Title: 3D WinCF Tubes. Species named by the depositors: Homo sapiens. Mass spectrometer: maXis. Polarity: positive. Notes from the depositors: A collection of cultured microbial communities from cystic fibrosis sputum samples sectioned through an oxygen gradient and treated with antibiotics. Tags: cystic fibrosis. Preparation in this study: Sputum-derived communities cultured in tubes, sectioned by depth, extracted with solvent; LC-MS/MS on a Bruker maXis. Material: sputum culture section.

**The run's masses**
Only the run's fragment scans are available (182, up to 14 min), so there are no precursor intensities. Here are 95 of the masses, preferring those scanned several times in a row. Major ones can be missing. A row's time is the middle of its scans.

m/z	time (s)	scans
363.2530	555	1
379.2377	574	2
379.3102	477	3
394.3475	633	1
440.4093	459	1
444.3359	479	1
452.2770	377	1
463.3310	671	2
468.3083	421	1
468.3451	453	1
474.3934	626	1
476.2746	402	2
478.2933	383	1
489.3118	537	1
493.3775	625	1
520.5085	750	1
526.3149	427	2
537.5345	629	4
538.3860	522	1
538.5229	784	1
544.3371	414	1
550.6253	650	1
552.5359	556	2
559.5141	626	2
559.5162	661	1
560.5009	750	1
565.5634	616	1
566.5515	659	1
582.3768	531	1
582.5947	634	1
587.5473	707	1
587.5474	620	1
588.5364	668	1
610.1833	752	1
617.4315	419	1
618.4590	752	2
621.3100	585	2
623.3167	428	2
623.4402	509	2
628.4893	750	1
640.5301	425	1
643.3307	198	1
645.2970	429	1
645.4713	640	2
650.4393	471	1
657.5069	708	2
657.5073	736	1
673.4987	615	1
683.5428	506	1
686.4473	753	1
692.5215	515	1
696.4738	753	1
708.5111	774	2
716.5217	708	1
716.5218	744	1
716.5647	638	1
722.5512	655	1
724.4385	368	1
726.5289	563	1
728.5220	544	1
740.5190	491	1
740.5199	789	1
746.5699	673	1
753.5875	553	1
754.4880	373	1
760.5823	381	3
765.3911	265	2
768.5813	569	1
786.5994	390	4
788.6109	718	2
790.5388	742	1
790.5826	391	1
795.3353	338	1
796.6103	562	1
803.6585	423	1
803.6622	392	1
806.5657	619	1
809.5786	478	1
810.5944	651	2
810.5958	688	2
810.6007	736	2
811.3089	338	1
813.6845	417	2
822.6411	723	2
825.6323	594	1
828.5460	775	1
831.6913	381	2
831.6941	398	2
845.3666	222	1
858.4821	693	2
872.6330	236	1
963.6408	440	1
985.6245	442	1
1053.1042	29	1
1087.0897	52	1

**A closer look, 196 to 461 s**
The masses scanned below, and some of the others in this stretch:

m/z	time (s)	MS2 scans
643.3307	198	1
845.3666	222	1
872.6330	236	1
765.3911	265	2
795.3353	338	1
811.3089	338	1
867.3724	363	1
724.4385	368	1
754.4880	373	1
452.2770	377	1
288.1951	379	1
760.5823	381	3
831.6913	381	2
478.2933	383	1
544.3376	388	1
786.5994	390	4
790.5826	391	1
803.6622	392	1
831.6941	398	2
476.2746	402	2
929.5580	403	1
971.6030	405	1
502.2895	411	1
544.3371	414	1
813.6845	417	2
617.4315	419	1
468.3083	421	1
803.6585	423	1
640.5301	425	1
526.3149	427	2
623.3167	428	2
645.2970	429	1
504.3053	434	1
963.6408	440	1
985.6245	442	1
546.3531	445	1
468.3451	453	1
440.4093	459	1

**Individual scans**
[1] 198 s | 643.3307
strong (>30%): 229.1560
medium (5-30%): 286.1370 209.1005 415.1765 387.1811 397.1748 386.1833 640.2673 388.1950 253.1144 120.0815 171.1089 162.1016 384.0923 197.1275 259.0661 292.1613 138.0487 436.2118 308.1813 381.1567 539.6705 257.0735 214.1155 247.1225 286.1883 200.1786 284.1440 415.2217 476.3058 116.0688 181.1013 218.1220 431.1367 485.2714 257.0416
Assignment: Likely formula C28H46N6O11 ([M+H]+, ion C28H47N6O11+). Likely class: Polypeptides. This scan alone may not settle the call.
Fragment ions:
476.3058 = C21H42N5O7+
431.1367 = C16H23N4O10+
415.2217 = C23H31N2O5+
415.1765 = C12H27N6O10+
384.0923 = C16H18NO10+
381.1567 = C8H25N6O11+
308.1813 = C12H26N3O6+
292.1613 = C10H22N5O5+
253.1144 = C7H17N4O6+
247.1225 = C17H15N2+
209.1005 = C8H17O6+
197.1275 = C10H17N2O2+
181.1013 = C14H13+
162.1016 = C9H12N3+
120.0815 = C8H10N+

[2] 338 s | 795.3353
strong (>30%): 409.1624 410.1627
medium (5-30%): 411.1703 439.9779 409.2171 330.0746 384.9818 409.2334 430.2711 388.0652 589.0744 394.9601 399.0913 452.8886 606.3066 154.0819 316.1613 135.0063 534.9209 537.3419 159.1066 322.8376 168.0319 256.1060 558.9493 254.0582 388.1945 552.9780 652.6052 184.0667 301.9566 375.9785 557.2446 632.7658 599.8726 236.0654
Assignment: Ion formula probably C44H52NaO12+. Another ion of the same compound would help confirm this.
Fragment ions:
557.2446 = C32H38NaO7+

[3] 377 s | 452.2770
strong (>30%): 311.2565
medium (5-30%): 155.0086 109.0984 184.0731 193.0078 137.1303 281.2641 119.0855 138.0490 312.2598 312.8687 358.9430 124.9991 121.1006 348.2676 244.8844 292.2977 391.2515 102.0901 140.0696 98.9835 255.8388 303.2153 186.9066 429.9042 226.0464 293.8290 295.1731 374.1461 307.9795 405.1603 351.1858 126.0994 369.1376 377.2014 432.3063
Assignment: Ion formula probably C21H43NO7P+.
Fragment ions:
348.2676 = C18H39NO3P+
311.2565 = C19H35O3+
292.2977 = C20H38N+
226.0464 = C6H13NO6P+
155.0086 = C3H8O5P+
140.0696 = C7H10NO2+
124.9991 = C2H6O4P+
121.1006 = C9H13+
119.0855 = C9H11+
102.0901 = C5H12NO+
98.9835 = H4O4P+

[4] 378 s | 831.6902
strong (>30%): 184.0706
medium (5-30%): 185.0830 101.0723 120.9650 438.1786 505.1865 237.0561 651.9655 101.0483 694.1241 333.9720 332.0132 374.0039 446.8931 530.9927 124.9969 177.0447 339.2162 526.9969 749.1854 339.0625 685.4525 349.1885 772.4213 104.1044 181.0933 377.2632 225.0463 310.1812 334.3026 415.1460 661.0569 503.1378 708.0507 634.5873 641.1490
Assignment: Ion formula probably C47H96N2O7P+. This scan alone may not settle the call.

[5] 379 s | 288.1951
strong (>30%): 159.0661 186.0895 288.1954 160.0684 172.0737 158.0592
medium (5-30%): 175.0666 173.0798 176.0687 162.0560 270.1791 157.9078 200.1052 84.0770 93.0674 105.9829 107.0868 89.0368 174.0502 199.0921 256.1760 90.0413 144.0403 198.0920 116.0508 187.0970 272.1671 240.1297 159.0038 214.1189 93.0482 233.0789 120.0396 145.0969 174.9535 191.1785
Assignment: Composition C18H26NO2+; not identified further. This scan alone may not settle the call.

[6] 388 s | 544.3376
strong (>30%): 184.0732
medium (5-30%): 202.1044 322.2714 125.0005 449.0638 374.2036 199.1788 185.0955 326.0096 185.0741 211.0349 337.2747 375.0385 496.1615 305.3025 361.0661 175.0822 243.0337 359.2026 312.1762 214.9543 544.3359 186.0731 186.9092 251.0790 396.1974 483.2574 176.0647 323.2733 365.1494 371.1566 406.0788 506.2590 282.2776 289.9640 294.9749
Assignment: Ion formula probably C28H51NO7P+.
Fragment ions:
544.3359 = C28H51NO7P+ precursor
337.2747 = C21H37O3+
322.2714 = C20H36NO2+
282.2776 = C18H36NO+
211.0349 = C6H12O6P+
185.0955 = C13H13O+
125.0005 = C2H6O4P+

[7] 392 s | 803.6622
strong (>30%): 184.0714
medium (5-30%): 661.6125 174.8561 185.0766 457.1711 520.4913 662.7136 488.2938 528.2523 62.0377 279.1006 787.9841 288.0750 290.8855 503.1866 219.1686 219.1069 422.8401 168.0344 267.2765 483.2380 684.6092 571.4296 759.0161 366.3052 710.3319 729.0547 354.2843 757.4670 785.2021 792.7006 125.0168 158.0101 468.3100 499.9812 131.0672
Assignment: Tentatively the lipid SM 40:0;O4 (C45H93N2O8P, [M+H-H2O]+).

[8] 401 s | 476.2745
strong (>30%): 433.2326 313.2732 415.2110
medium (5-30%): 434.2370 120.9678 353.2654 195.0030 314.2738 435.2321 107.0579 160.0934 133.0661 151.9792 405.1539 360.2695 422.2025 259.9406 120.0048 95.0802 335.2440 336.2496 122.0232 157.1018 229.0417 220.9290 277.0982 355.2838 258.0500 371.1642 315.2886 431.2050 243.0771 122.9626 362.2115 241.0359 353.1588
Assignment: Probably LPE 16:0, C21H44NO7P, as [M+Na]+.
Fragment ions:
433.2326 = C19H39NaO7P+ loss of C2H5N
353.2654 = C19H38NaO4+
315.2886 = C19H39O3+
313.2732 = C19H37O3+
157.1018 = C12H13+
122.0232 = C6H4NO2+
120.9678 = C2H2O4P+

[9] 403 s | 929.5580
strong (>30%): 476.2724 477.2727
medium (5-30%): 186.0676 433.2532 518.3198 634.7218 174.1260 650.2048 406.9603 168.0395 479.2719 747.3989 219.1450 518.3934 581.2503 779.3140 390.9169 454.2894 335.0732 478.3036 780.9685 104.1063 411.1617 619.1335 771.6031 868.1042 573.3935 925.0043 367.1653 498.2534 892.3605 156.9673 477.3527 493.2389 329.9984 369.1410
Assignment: Comes out with scan 8, and the two masses fit one molecule, C21H44NO7P, as [M+Na]+ there and [2M+Na]+ here. The ion is then C42H88N2NaO14P2+.
Fragment ions:
747.3989 = C32H65N2O13P2+
104.1063 = C5H14NO+

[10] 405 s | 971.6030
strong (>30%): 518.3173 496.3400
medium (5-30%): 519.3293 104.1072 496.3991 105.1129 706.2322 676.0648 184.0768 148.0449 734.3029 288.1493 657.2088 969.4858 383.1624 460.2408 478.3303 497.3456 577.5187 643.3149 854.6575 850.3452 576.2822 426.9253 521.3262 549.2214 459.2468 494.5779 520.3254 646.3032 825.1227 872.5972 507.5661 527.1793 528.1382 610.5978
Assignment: Low-mass fragments fit 105.1129 C3H13N4+, 104.1072 C5H14NO+. Often a marker: 104.1072 (choline); isomers are possible.

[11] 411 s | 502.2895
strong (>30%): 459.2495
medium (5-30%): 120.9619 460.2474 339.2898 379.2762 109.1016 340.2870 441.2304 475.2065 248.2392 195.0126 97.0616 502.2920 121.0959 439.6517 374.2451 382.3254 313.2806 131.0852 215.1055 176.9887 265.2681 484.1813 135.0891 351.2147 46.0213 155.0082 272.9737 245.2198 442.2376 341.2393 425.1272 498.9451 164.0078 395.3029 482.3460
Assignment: Probably LPE 18:1, C23H46NO7P, as [M+Na]+.
Fragment ions:
502.2920 = C23H46NNaO7P+ precursor
459.2495 = C21H41NaO7P+ loss of C2H5N
382.3254 = C21H45NNaO3+
374.2451 = C19H37NO4P+
339.2898 = C21H39O3+
215.1055 = C14H15O2+
164.0078 = C2H8NNaO4P+
131.0852 = C10H11+
109.1016 = C8H13+
97.0616 = C4H10NaO+

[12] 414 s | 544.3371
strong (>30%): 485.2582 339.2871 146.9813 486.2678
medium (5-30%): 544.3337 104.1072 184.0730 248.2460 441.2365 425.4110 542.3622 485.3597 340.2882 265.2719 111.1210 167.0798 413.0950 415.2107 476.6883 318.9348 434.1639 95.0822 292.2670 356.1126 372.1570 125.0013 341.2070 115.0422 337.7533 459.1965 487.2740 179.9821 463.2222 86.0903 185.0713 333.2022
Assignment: Composition C26H52NNaO7P+; not identified further. This scan alone may not settle the call.
Fragment ions:
544.3337 = C26H52NNaO7P+ precursor
485.2582 = C23H43NaO7P+ loss of C3H9N
441.2365 = C21H39NaO6P+
341.2070 = C15H34O6P+
146.9813 = C2H5NaO4P+
104.1072 = C5H14NO+

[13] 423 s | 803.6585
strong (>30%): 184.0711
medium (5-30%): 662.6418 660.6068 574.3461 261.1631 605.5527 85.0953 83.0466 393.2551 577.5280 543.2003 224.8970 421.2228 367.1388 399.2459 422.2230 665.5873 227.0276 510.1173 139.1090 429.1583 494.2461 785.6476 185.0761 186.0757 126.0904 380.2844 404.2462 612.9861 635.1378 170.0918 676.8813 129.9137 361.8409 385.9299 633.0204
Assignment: Ion formula probably C45H92N2O7P+. This scan alone may not settle the call.
Fragment ions:
785.6476 = C45H90N2O6P+ loss of H2O
665.5873 = C38H82O6P+
662.6418 = C43H84NO3+
605.5527 = C39H73O4+
261.1631 = C20H21+
126.0904 = C7H12NO+

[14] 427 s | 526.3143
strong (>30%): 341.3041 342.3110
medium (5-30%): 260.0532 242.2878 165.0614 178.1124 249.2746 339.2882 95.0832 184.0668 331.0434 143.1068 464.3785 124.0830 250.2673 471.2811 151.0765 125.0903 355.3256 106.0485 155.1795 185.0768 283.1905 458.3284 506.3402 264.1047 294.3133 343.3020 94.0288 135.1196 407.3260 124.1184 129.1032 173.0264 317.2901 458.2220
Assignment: Tentatively the lipid LPS 18:0 (C24H48NO9P, [M+H]+).
Fragment ions:
407.3260 = C22H48O4P+
341.3041 = C21H41O3+
339.2882 = C21H39O3+
294.3133 = C20H40N+
283.1905 = C16H27O4+
155.1795 = C11H23+
143.1068 = C8H15O2+
106.0485 = C3H8NO3+
94.0288 = C5H4NO+

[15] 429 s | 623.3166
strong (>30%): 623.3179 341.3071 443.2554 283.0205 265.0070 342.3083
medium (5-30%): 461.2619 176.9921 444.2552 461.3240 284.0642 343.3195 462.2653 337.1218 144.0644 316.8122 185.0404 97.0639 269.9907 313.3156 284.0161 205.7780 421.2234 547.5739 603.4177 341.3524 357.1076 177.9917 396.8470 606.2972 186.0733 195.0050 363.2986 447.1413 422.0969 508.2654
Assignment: Ion formula probably C27H53NaO12P+.

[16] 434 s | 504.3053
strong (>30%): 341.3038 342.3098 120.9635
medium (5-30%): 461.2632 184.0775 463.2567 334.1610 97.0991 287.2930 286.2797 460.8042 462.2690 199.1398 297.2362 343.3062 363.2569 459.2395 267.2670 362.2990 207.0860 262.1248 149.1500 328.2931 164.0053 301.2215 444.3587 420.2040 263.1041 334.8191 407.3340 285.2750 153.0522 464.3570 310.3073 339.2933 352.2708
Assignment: Tentatively the lipid PE O-18:0 (C23H48NO7P, [M+Na]+).
Fragment ions:
461.2632 = C21H43NaO7P+ loss of C2H5N
362.2990 = C21H41NNaO2+
341.3038 = C21H41O3+
310.3073 = C20H40NO+
287.2930 = C18H39O2+
267.2670 = C18H35O+
153.0522 = C6H10NaO3+

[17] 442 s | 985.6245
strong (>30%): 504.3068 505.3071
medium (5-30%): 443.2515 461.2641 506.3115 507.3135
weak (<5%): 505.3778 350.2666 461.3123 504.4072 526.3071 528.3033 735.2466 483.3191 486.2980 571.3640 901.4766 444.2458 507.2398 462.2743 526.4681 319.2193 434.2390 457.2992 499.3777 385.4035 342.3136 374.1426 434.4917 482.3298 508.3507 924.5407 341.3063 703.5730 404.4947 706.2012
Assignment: Probably LPE 18:0, C23H48NO7P, as [2M+Na]+. Another ion of the same compound would help confirm this.

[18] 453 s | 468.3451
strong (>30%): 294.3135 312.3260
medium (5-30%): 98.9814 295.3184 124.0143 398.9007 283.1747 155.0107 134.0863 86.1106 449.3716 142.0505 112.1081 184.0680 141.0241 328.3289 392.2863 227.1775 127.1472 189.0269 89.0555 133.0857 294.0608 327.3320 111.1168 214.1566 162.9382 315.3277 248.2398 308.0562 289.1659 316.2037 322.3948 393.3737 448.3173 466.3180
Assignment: Composition C23H51NO6P+; not identified further. This scan alone may not settle the call.
Fragment ions:
312.3260 = C20H42NO+
294.3135 = C20H40N+
227.1775 = C17H23+
214.1566 = C15H20N+
155.0107 = C3H8O5P+
142.0505 = C6H8NO3+
127.1472 = C9H19+
124.0143 = C2H7NO3P+
111.1168 = C8H15+

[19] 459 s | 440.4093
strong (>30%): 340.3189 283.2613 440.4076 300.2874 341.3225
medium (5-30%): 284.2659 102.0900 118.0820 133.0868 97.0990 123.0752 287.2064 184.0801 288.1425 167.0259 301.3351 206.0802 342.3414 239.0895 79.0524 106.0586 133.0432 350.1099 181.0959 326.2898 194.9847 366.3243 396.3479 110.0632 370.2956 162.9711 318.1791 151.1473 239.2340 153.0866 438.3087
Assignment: Likely formula C27H53NO3 ([M+H]+, ion C27H54NO3+). This scan alone may not settle the call.
Fragment ions:
440.4076 = C27H54NO3+ precursor
396.3479 = C24H46NO3+ loss of C3H8
340.3189 = C21H42NO2+
300.2874 = C18H38NO2+
283.2613 = C18H35O2+
239.2340 = C16H31O+
151.1473 = C11H19+
102.0900 = C5H12NO+
Chance of each structure for C27H53NO3 [M+H]+:
CCCCCCCCCCCCCCCC(=O)OCCN1C(C)(C)CC(O)CC1(C)C (in silico) (0.19)
not listed (0.81)

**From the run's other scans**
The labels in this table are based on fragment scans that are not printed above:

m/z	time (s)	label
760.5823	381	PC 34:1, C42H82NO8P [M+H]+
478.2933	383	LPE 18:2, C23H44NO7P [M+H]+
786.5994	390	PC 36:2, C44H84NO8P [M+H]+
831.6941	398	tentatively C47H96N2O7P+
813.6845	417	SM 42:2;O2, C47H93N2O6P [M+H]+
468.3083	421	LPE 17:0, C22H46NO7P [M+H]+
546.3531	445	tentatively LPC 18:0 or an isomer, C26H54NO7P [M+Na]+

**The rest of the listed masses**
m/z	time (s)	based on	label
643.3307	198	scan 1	probably C28H46N6O11 [M+H]+
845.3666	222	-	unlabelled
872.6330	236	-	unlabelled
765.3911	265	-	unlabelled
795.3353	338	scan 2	tentatively C44H52NaO12+
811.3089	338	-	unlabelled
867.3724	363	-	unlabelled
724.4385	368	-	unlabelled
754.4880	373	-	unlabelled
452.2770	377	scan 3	tentatively C21H43NO7P+
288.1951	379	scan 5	probably C18H26NO2+
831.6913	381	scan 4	tentatively C47H96N2O7P+
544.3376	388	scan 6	tentatively C28H51NO7P+
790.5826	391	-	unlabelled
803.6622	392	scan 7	tentatively SM 40:0;O4, C45H93N2O8P [M+H-H2O]+
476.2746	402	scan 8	likely LPE 16:0, C21H44NO7P [M+Na]+
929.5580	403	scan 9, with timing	probably [2M+Na]+ of the molecule that gives 476.2746 (likely LPE 16:0)
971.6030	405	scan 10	unlabelled
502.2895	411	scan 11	likely LPE 18:1, C23H46NO7P [M+Na]+
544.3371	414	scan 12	probably C26H52NNaO7P+
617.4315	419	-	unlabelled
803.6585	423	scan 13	tentatively C45H92N2O7P+
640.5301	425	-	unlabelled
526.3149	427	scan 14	tentatively LPS 18:0, C24H48NO9P [M+H]+
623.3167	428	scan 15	tentatively C27H53NaO12P+
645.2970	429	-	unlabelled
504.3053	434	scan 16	tentatively PE O-18:0, C23H48NO7P [M+Na]+
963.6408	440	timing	probably [2M+H]+ of the molecule that gives 985.6245 (likely LPE 18:0)
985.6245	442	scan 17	likely LPE 18:0, C23H48NO7P [2M+Na]+
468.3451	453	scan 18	probably C23H51NO6P+
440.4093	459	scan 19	probably C27H53NO3 [M+H]+

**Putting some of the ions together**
- At 402 s, 2 masses probably come from one molecule, likely LPE 16:0 (C21H44NO7P): 476.2746 [M+Na]+ and 929.5580 [2M+Na]+.
- At 442 s, 2 masses probably come from one molecule, likely LPE 18:0 (C23H48NO7P): 985.6245 [2M+Na]+ and 963.6408 [2M+H]+.